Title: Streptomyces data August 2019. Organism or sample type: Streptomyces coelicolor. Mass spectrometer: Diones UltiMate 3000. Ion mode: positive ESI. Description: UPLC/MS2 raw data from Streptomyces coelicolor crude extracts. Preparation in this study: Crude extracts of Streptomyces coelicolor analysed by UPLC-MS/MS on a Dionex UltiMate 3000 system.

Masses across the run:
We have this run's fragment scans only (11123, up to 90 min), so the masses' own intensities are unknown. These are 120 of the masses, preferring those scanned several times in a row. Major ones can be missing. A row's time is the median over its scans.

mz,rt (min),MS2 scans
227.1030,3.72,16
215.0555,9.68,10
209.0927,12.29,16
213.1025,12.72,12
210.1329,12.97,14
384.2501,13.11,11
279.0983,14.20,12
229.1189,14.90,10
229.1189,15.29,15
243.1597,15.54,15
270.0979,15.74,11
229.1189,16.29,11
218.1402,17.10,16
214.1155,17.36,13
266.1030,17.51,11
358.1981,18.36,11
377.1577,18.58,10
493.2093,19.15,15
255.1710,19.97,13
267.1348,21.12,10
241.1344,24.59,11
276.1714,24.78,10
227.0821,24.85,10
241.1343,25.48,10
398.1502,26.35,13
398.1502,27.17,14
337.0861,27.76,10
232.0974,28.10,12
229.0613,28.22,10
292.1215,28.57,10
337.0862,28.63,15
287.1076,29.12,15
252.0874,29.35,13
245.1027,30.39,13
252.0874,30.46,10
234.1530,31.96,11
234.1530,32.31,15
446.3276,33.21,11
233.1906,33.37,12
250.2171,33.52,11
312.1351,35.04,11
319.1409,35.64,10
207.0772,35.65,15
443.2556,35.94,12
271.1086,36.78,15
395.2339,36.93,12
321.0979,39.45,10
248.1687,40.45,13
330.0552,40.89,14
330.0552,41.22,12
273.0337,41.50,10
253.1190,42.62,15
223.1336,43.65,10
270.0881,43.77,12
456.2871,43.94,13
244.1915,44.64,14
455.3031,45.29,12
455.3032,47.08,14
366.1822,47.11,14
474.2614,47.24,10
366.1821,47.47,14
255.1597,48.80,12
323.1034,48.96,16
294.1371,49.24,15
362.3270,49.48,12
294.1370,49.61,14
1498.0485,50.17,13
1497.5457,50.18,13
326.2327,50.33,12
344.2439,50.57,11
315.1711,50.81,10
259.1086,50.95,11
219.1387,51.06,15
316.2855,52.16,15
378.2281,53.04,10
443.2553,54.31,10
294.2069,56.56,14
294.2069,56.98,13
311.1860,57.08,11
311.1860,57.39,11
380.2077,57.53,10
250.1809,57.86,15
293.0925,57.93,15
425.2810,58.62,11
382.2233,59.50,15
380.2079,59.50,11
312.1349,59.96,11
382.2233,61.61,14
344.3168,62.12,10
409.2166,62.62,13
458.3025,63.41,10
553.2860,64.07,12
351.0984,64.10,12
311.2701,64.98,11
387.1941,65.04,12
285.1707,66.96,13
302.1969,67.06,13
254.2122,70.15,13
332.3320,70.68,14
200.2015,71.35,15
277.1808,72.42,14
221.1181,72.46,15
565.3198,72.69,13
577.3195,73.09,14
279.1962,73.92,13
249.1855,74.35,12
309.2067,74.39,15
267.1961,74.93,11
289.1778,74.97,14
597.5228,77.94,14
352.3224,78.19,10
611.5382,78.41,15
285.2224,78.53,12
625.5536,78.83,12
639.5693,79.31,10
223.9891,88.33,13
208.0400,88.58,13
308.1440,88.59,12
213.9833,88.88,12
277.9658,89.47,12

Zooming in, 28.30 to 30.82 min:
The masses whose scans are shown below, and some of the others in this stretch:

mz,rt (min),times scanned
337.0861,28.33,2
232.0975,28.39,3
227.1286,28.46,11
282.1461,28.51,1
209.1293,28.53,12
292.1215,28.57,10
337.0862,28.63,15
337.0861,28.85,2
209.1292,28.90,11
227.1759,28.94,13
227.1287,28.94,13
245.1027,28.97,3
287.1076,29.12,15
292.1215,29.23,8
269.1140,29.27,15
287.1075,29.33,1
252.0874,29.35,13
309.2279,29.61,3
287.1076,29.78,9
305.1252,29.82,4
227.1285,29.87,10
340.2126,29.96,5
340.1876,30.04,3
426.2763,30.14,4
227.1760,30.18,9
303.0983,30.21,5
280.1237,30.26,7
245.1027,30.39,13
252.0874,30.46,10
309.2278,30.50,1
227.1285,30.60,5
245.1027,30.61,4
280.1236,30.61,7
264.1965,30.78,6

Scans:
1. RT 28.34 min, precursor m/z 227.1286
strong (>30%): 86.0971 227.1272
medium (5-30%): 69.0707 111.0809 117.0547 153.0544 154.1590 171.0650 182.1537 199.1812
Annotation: Losses from the precursor: C4H8 to 171.0650. Low-mass fragments fit 153.0544 C8H9O3+, 117.0547 C5H9O3+, 111.0809 C7H11O+.

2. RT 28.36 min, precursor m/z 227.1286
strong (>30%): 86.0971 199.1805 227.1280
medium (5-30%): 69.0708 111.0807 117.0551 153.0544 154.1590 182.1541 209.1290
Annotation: Low-mass fragments fit 153.0544 C8H9O3+, 117.0551 C5H9O3+, 111.0807 C7H11O+.

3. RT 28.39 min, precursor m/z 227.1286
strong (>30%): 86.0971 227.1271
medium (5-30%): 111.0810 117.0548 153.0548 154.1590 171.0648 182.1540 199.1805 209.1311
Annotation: Losses from the precursor: C4H8 to 171.0648. Low-mass fragments fit 153.0548 C8H9O3+, 117.0548 C5H9O3+, 111.0810 C7H11O+.

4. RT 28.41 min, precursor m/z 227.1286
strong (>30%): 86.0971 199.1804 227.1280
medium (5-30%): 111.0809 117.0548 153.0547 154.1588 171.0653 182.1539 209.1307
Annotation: Losses from the precursor: C4H8 to 171.0653. Low-mass fragments fit 171.0653 C8H11O4+, 153.0547 C8H9O3+, 117.0548 C5H9O3+, 111.0809 C7H11O+.

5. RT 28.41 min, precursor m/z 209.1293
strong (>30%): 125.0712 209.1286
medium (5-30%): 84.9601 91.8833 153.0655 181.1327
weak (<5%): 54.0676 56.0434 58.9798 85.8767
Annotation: The ion is C11H17N2O2+. A better scan would help confirm this. Estimated probability 0.97.
Peak formulas, by exact mass:
m/z 209.1286 C11H17N2O2+ precursor
m/z 153.0655 C7H9N2O2+ (loss of C4H8)
m/z 125.0712 C6H9N2O+ (loss of C5H8O)

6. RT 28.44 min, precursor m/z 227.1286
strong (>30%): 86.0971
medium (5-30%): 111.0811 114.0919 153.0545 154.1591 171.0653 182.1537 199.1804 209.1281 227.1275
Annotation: Losses from the precursor: C4H8 to 171.0653. Low-mass fragments fit 171.0653 C8H11O4+, 153.0545 C8H9O3+, 111.0811 C7H11O+.

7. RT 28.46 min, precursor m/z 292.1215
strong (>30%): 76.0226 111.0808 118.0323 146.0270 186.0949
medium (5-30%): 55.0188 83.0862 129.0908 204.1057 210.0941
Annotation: C12H22NO5S+; most likely C12H21NO5S as [M+H]+. No structure assigned. Estimated probability 0.83.
Peak formulas, by exact mass:
m/z 210.0941 C11H16NOS+
m/z 204.1057 C9H18NO2S+ (loss of C3H4O3)
m/z 186.0949 C9H16NOS+ (loss of C3H6O4)
m/z 146.0270 C5H8NO2S+ (loss of C7H14O3)
m/z 129.0908 C7H13O2+ (loss of C5H9NO3S)
m/z 118.0323 C4H8NOS+ (loss of C8H14O4)
m/z 111.0808 C7H11O+ (loss of C5H11NO4S)
m/z 83.0862 C6H11+
m/z 76.0226 C2H6NS+
m/z 55.0188 C3H3O+

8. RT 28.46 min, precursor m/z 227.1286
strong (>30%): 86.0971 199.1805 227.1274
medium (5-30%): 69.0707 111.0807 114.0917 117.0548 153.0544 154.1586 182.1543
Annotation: Low-mass fragments fit 153.0544 C8H9O3+, 117.0548 C5H9O3+, 111.0807 C7H11O+.

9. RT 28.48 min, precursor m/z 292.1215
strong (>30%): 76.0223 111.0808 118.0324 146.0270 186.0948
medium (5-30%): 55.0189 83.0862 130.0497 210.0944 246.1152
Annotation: C12H22NO5S+; most likely C12H21NO5S as [M+H]+. No structure assigned. Estimated probability 0.83.
Peak formulas, by exact mass:
m/z 246.1152 C11H20NO3S+ (loss of CH2O2)
m/z 210.0944 C11H16NOS+
m/z 186.0948 C9H16NOS+ (loss of C3H6O4)
m/z 146.0270 C5H8NO2S+ (loss of C7H14O3)
m/z 130.0497 C5H8NO3+ (loss of C7H14O2S)
m/z 118.0324 C4H8NOS+ (loss of C8H14O4)
m/z 111.0808 C7H11O+ (loss of C5H11NO4S)
m/z 83.0862 C6H11+
m/z 76.0223 C2H6NS+
m/z 55.0189 C3H3O+

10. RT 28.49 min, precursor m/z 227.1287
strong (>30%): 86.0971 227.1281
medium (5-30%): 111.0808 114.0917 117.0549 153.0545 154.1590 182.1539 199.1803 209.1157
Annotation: Low-mass fragments fit 153.0545 C8H9O3+, 117.0549 C5H9O3+, 111.0808 C7H11O+.

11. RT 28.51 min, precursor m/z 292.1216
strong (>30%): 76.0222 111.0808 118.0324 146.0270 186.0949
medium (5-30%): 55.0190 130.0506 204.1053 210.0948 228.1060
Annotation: C12H22NO5S+; most likely C12H21NO5S as [M+H]+. No structure assigned. Estimated probability 0.83. Class: Carboxylic acids and derivatives.
Peak formulas, by exact mass:
m/z 228.1060 C11H18NO2S+ (loss of CH2O2 + H2O)
m/z 210.0948 C11H16NOS+
m/z 204.1053 C9H18NO2S+ (loss of C3H4O3)
m/z 186.0949 C9H16NOS+ (loss of C3H6O4)
m/z 146.0270 C5H8NO2S+ (loss of C7H14O3)
m/z 130.0506 C5H8NO3+ (loss of C7H14O2S)
m/z 118.0324 C4H8NOS+ (loss of C8H14O4)
m/z 111.0808 C7H11O+ (loss of C5H11NO4S)
m/z 76.0222 C2H6NS+

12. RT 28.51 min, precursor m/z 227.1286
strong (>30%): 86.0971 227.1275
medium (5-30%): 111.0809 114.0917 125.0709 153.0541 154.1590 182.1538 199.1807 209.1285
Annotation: Low-mass fragments fit 111.0809 C7H11O+.

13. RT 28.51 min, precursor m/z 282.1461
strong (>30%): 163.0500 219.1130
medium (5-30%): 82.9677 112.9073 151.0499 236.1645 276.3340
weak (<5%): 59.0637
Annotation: C13H20N3O4+; most likely C13H19N3O4 as [M+H]+. No structure assigned. Estimated probability 0.76. Class: Carboxylic acids and derivatives.
Peak formulas, by exact mass:
m/z 219.1130 C12H15N2O2+ (loss of CH5NO2)
m/z 163.0500 C8H7N2O2+ (loss of C5H13NO2)
m/z 151.0499 C7H7N2O2+ (loss of C6H13NO2)

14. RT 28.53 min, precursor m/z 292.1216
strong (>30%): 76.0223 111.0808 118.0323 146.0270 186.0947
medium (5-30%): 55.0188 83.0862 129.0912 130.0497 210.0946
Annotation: C12H22NO5S+; most likely C12H21NO5S as [M+H]+. No structure assigned. Estimated probability 0.83. Class: Carboxylic acids and derivatives.
Peak formulas, by exact mass:
m/z 210.0946 C11H16NOS+
m/z 186.0947 C9H16NOS+ (loss of C3H6O4)
m/z 146.0270 C5H8NO2S+ (loss of C7H14O3)
m/z 130.0497 C5H8NO3+ (loss of C7H14O2S)
m/z 129.0912 C7H13O2+ (loss of C5H9NO3S)
m/z 118.0323 C4H8NOS+ (loss of C8H14O4)
m/z 111.0808 C7H11O+ (loss of C5H11NO4S)
m/z 83.0862 C6H11+
m/z 76.0223 C2H6NS+
m/z 55.0188 C3H3O+

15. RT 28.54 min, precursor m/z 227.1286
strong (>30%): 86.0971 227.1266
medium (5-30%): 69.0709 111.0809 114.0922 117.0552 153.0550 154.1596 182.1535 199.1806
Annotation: Low-mass fragments fit 153.0550 C8H9O3+, 117.0552 C5H9O3+, 111.0809 C7H11O+.

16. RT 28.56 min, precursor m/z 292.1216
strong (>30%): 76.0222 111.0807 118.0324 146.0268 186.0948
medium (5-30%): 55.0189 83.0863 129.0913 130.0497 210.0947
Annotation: C12H22NO5S+; most likely C12H21NO5S as [M+H]+. No structure assigned. Estimated probability 0.83.
Peak formulas, by exact mass:
m/z 210.0947 C11H16NOS+
m/z 186.0948 C9H16NOS+ (loss of C3H6O4)
m/z 146.0268 C5H8NO2S+ (loss of C7H14O3)
m/z 130.0497 C5H8NO3+ (loss of C7H14O2S)
m/z 129.0913 C7H13O2+ (loss of C5H9NO3S)
m/z 118.0324 C4H8NOS+ (loss of C8H14O4)
m/z 111.0807 C7H11O+ (loss of C5H11NO4S)
m/z 83.0863 C6H11+
m/z 76.0222 C2H6NS+
m/z 55.0189 C3H3O+

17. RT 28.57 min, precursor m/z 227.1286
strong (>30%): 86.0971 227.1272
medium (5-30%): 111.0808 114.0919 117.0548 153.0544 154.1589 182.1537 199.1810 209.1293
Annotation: Low-mass fragments fit 153.0544 C8H9O3+, 117.0548 C5H9O3+, 111.0808 C7H11O+.

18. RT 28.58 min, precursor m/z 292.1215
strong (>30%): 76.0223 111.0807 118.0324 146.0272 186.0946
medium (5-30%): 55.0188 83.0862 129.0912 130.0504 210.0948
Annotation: C12H22NO5S+; most likely C12H21NO5S as [M+H]+. No structure assigned. Estimated probability 0.83. Class: Carboxylic acids and derivatives.
Peak formulas, by exact mass:
m/z 210.0948 C11H16NOS+
m/z 186.0946 C9H16NOS+ (loss of C3H6O4)
m/z 146.0272 C5H8NO2S+ (loss of C7H14O3)
m/z 130.0504 C5H8NO3+ (loss of C7H14O2S)
m/z 129.0912 C7H13O2+ (loss of C5H9NO3S)
m/z 118.0324 C4H8NOS+ (loss of C8H14O4)
m/z 111.0807 C7H11O+ (loss of C5H11NO4S)
m/z 83.0862 C6H11+
m/z 76.0223 C2H6NS+
m/z 55.0188 C3H3O+

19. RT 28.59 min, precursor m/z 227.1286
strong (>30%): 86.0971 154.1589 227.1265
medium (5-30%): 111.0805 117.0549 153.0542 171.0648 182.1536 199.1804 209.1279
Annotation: Losses from the precursor: C4H8 to 171.0648. Low-mass fragments fit 117.0549 C5H9O3+, 111.0805 C7H11O+.

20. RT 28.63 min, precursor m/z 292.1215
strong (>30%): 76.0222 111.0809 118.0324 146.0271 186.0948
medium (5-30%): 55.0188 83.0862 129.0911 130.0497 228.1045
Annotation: C12H22NO5S+; most likely C12H21NO5S as [M+H]+. No structure assigned. Estimated probability 0.83.
Peak formulas, by exact mass:
m/z 186.0948 C9H16NOS+ (loss of C3H6O4)
m/z 146.0271 C5H8NO2S+ (loss of C7H14O3)
m/z 130.0497 C5H8NO3+ (loss of C7H14O2S)
m/z 129.0911 C7H13O2+ (loss of C5H9NO3S)
m/z 118.0324 C4H8NOS+ (loss of C8H14O4)
m/z 111.0809 C7H11O+ (loss of C5H11NO4S)
m/z 83.0862 C6H11+
m/z 76.0222 C2H6NS+
m/z 55.0188 C3H3O+

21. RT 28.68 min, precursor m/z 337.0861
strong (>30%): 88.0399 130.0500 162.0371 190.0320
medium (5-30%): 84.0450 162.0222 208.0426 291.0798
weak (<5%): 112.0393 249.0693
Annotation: C15H17N2O5S+; most likely C15H16N2O5S as [M+H]+. No structure assigned. Estimated probability 0.98.
Peak formulas, by exact mass:
m/z 291.0798 C14H15N2O3S+ (loss of CH2O2)
m/z 208.0426 C10H10NO2S+ (loss of C5H7NO3)
m/z 190.0320 C10H8NOS+ (loss of C5H9NO4)
m/z 162.0371 C9H8NS+ (loss of C6H9NO5)
m/z 162.0222 C5H8NO3S+ (loss of C10H9NO2)
m/z 130.0500 C5H8NO3+
m/z 88.0399 C3H6NO2+
m/z 84.0450 C4H6NO+

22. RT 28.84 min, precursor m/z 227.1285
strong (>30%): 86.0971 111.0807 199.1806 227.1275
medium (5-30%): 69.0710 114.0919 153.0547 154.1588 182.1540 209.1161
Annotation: Low-mass fragments fit 153.0547 C8H9O3+, 111.0807 C7H11O+.

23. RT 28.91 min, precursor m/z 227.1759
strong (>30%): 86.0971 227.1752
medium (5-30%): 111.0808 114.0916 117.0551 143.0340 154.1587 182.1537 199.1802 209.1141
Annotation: C12H23N2O2+; most likely C12H22N2O2 as [M+H]+. No structure assigned. Estimated probability 0.99.
Candidates for C12H22N2O2 [M+H]+, with the chance of each:
Cyclo(L-leucyl-leucyl), CC(C)CC1NC(=O)C(CC(C)C)NC1=O: 16%
Cyclo-(Leu-Ile), CCC(C)C1N=C(O)C(CC(C)C)N=C1O: 7%
cyclo(L-isoleucyl-isoleucyl), CCC(C)C1NC(=O)C(C(C)CC)NC1=O: 3%
other: 74%
Peak formulas, by exact mass:
m/z 227.1752 C12H23N2O2+ precursor
m/z 199.1802 C11H23N2O+ (loss of CO)
m/z 182.1537 C11H20NO+ (loss of CH3NO)
m/z 154.1587 C10H20N+ (loss of C2H3NO2)
m/z 114.0916 C6H12NO+ (loss of C6H11NO)
m/z 111.0808 C7H11O+ (loss of C5H12N2O)
m/z 86.0971 C5H12N+ (loss of C7H11NO2)

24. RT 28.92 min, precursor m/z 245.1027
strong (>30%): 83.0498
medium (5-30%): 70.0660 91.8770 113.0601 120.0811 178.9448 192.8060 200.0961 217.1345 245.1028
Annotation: Losses from the precursor: C5H8O4 to 113.0601, C6H10O5 to 83.0498. Low-mass fragments fit 120.0811 C8H10N+, 113.0601 C6H9O2+.

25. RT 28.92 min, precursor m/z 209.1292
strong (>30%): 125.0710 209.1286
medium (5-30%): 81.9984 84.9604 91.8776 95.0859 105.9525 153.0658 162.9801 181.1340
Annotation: The ion is C11H17N2O2+. A better scan would help confirm this. Estimated probability 0.97.
Peak formulas, by exact mass:
m/z 209.1286 C11H17N2O2+ precursor
m/z 181.1340 C10H17N2O+ (loss of CO)
m/z 153.0658 C7H9N2O2+ (loss of C4H8)
m/z 125.0710 C6H9N2O+ (loss of C5H8O)
m/z 95.0859 C7H11+ (loss of C4H6N2O2)

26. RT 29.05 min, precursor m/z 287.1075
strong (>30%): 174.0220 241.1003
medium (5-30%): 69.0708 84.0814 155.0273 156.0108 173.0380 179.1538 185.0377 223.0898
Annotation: Ranked ion formulas (unconfirmed): C12H19N2O4S+, score 0.36. Losses from the precursor: CH2O2 to 241.1003, CH2O2 + H2O to 223.0898.

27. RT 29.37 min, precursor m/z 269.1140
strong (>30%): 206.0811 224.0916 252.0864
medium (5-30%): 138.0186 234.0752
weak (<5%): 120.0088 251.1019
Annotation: C12H17N2O5+; most likely C12H16N2O5 as [M+H]+. No structure assigned. Estimated probability 0.95.
Peak formulas, by exact mass:
m/z 252.0864 C12H14NO5+ (loss of NH3)
m/z 224.0916 C11H14NO4+ (loss of CH3NO)
m/z 206.0811 C11H12NO3+ (loss of CH5NO2)
m/z 138.0186 C6H4NO3+ (loss of C6H13NO2)

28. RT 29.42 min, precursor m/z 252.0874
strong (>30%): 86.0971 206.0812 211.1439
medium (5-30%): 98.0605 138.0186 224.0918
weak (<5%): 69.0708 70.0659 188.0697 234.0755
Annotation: The ion is C12H14NO5+. This ion alone may not settle the call.

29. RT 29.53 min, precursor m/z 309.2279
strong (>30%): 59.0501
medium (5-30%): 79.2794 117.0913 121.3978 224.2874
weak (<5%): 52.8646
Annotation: C15H33O6+; most likely C15H32O6 as [M+H]+. No structure assigned. A better scan would help confirm this. Estimated probability 0.93.
Candidates for C15H32O6 [M+H]+, with the chance of each:
PPG (5), CC(O)COC(C)COC(C)COC(C)COC(C)CO: 26%
CC(O)COCC(C)OC(C)COCC(C)OC(C)CO: 7%
CC(O)COC(C)COCC(C)OCC(C)OCC(C)O: 3%
OCCCOCCCOCCCOCCCOCCCO: 3%
other: 61%
Peak formulas, by exact mass:
m/z 117.0913 C6H13O2+ (loss of C9H20O4)
m/z 59.0501 C3H7O+

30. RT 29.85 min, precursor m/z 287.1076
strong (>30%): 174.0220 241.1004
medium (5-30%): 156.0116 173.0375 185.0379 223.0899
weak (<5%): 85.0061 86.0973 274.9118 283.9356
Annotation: Ranked ion formulas (unconfirmed): C12H19N2O4S+, score 0.33. Losses from the precursor: CH2O2 + H2O to 223.0899.

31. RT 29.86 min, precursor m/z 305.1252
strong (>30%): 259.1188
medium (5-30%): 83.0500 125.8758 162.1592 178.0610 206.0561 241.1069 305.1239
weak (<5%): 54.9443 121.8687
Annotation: C14H17N4O4+; most likely C14H16N4O4 as [M+H]+. No structure assigned. Estimated probability 0.98.
Candidates for C14H16N4O4 [M+H]+, with the chance of each:
Cc1nc2ccc(C(=O)NC(C(=O)O)C(C)C)nc2c(=O)[nH]1 (in silico): 10%
other: 90%
Peak formulas, by exact mass:
m/z 305.1239 C14H17N4O4+ precursor
m/z 259.1188 C13H15N4O2+ (loss of CH2O2)
m/z 206.0561 C9H8N3O3+ (loss of C5H9NO)
m/z 178.0610 C8H8N3O2+ (loss of C6H9NO2)
m/z 83.0500 C5H7O+

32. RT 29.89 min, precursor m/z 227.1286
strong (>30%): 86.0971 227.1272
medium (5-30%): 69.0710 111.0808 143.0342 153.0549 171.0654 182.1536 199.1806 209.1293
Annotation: Losses from the precursor: C4H8 to 171.0654. Low-mass fragments fit 171.0654 C8H11O4+, 153.0549 C8H9O3+, 143.0342 C6H7O4+, 111.0808 C7H11O+.

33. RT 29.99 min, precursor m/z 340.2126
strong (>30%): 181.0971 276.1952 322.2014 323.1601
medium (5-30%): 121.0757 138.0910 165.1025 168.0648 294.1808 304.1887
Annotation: Tentative composition C18H30NO5+.

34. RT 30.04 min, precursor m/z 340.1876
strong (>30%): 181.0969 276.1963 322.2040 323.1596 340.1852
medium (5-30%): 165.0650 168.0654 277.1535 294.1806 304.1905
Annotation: The ion is C16H26N3O5+. Estimated probability 0.97.
Peak formulas, by exact mass:
m/z 340.1852 C16H26N3O5+ precursor
m/z 323.1596 C16H23N2O5+ (loss of NH3)
m/z 294.1806 C15H24N3O3+ (loss of CH2O2)
m/z 181.0969 C9H13N2O2+ (loss of C7H13NO3)
m/z 168.0654 C8H10NO3+ (loss of C8H16N2O2)

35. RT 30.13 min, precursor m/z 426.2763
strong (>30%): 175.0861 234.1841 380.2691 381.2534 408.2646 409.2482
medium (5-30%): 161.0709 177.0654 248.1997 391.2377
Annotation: The ion is C25H36N3O3+. Estimated probability 1.00.
Peak formulas, by exact mass:
m/z 409.2482 C25H33N2O3+ (loss of NH3)
m/z 408.2646 C25H34N3O2+ (loss of H2O)
m/z 391.2377 C25H31N2O2+ (loss of H2O + NH3)
m/z 381.2534 C24H33N2O2+ (loss of CH3NO)
m/z 380.2691 C24H34N3O+ (loss of CH2O2)
m/z 177.0654 C9H9N2O2+
m/z 175.0861 C10H11N2O+
m/z 161.0709 C9H9N2O+

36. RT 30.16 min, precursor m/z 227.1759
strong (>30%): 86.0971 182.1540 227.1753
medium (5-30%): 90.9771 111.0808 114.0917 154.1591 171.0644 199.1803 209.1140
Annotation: C12H23N2O2+; most likely C12H22N2O2 as [M+H]+. No structure assigned. Estimated probability 0.97.
Candidates for C12H22N2O2 [M+H]+, with the chance of each:
Cyclo(L-leucyl-leucyl), CC(C)CC1NC(=O)C(CC(C)C)NC1=O: 16%
Cyclo-(Leu-Ile), CCC(C)C1N=C(O)C(CC(C)C)N=C1O: 7%
cyclo(L-isoleucyl-isoleucyl), CCC(C)C1NC(=O)C(C(C)CC)NC1=O: 3%
other: 74%
Peak formulas, by exact mass:
m/z 227.1753 C12H23N2O2+ precursor
m/z 199.1803 C11H23N2O+ (loss of CO)
m/z 182.1540 C11H20NO+ (loss of CH3NO)
m/z 154.1591 C10H20N+ (loss of C2H3NO2)
m/z 114.0917 C6H12NO+ (loss of C6H11NO)
m/z 111.0808 C7H11O+ (loss of C5H12N2O)
m/z 86.0971 C5H12N+ (loss of C7H11NO2)

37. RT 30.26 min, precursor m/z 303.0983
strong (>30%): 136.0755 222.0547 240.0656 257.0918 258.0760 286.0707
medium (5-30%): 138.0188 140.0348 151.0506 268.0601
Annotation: C15H15N2O5+; most likely C15H14N2O5 as [M+H]+. No structure assigned. Estimated probability 0.97.
Peak formulas, by exact mass:
m/z 286.0707 C15H12NO5+ (loss of NH3)
m/z 268.0601 C15H10NO4+ (loss of H2O + NH3)
m/z 258.0760 C14H12NO4+ (loss of CH3NO)
m/z 257.0918 C14H13N2O3+ (loss of CH2O2)
m/z 240.0656 C14H10NO3+ (loss of CH5NO2)
m/z 222.0547 C14H8NO2+
m/z 151.0506 C7H7N2O2+ (loss of C8H8O3)
m/z 140.0348 C6H6NO3+ (loss of C9H9NO2)
m/z 138.0188 C6H4NO3+ (loss of C9H11NO2)
m/z 136.0755 C8H10NO+ (loss of C7H5NO4)

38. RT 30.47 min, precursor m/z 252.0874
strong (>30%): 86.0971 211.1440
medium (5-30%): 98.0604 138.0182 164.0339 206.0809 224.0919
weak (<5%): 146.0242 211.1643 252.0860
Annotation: The ion is C12H14NO5+. A better scan would help confirm this.

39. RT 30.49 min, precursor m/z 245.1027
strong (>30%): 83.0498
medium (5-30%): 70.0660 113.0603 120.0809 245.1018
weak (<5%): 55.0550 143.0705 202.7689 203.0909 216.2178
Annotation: Losses from the precursor: C5H8O4 to 113.0603, C6H10O5 to 83.0498. Low-mass fragments fit 120.0809 C8H10N+, 113.0603 C6H9O2+.

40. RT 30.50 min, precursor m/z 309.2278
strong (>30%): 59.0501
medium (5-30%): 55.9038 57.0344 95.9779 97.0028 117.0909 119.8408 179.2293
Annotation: Tentative composition C15H33O6+. This spectrum alone may not be enough to confirm it. Estimated probability 0.68.
Peak formulas, by exact mass:
m/z 117.0909 C6H13O2+ (loss of C9H20O4)
m/z 59.0501 C3H7O+
m/z 57.0344 C3H5O+

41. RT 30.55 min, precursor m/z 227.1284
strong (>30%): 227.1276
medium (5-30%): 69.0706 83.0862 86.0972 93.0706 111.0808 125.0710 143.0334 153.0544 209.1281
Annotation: Low-mass fragments fit 153.0544 C8H9O3+, 111.0808 C7H11O+.

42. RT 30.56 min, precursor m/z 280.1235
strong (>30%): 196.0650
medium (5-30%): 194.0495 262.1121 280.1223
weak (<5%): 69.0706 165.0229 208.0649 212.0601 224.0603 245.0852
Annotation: Tentative composition C12H18N5OS+. Estimated probability 0.67.
Candidates for C12H17N5OS [M+H]+, with the chance of each:
CSc1nc(N(C)CC=C(C)CO)c2[nH]cnc2n1 (in silico): 17%
other: 83%
Peak formulas, by exact mass:
m/z 280.1223 C12H18N5OS+ precursor
m/z 262.1121 C12H16N5S+ (loss of H2O)
m/z 212.0601 C7H10N5OS+ (loss of C5H8)
m/z 196.0650 C7H10N5S+ (loss of C5H8O)
m/z 194.0495 C7H8N5S+ (loss of C5H10O)

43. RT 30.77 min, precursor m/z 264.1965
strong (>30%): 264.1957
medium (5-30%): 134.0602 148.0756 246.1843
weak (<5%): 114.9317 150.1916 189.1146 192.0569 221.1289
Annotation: C16H26NO2+; most likely C16H25NO2 as [M+H]+. No structure assigned.

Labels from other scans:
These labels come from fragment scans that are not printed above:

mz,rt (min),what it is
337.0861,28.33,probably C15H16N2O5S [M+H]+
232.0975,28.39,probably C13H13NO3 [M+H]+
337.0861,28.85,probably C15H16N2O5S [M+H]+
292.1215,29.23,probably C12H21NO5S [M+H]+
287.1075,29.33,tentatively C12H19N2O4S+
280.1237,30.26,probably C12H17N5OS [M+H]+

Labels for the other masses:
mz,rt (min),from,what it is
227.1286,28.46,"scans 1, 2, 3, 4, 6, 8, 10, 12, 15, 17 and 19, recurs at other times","unknown (perhaps background, or a peak's tail)"
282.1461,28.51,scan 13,probably C13H19N3O4 [M+H]+
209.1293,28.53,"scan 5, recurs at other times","probably C11H17N2O2+ (perhaps background, or a peak's tail)"
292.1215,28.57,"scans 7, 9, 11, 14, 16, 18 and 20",probably C12H21NO5S [M+H]+
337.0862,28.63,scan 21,probably C15H16N2O5S [M+H]+
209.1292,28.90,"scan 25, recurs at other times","probably C11H17N2O2+ (perhaps background, or a peak's tail)"
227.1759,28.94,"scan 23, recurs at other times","probably C12H22N2O2 [M+H]+ (perhaps background, or a peak's tail)"
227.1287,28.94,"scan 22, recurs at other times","unknown (perhaps background, or a peak's tail)"
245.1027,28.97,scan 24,unknown
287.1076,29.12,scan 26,unknown
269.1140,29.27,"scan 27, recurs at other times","probably C12H16N2O5 [M+H]+ (perhaps background, or a peak's tail)"
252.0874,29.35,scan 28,probably C12H14NO5+
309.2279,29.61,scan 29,probably C15H32O6 [M+H]+
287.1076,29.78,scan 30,unknown
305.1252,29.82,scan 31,probably C14H16N4O4 [M+H]+
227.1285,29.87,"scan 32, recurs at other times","unknown (perhaps background, or a peak's tail)"
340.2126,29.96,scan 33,tentatively C18H30NO5+
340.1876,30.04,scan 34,C16H26N3O5+
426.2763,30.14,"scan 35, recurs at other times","C25H36N3O3+ (perhaps background, or a peak's tail)"
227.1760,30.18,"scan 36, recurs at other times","probably C12H22N2O2 [M+H]+ (perhaps background, or a peak's tail)"
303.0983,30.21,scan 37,probably C15H14N2O5 [M+H]+
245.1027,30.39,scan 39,unknown
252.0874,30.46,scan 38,probably C12H14NO5+
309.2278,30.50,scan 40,tentatively C15H33O6+
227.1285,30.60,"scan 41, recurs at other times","unknown (perhaps background, or a peak's tail)"
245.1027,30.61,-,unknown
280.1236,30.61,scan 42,tentatively C12H18N5OS+
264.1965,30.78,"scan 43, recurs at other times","probably C16H25NO2 [M+H]+ (perhaps background, or a peak's tail)"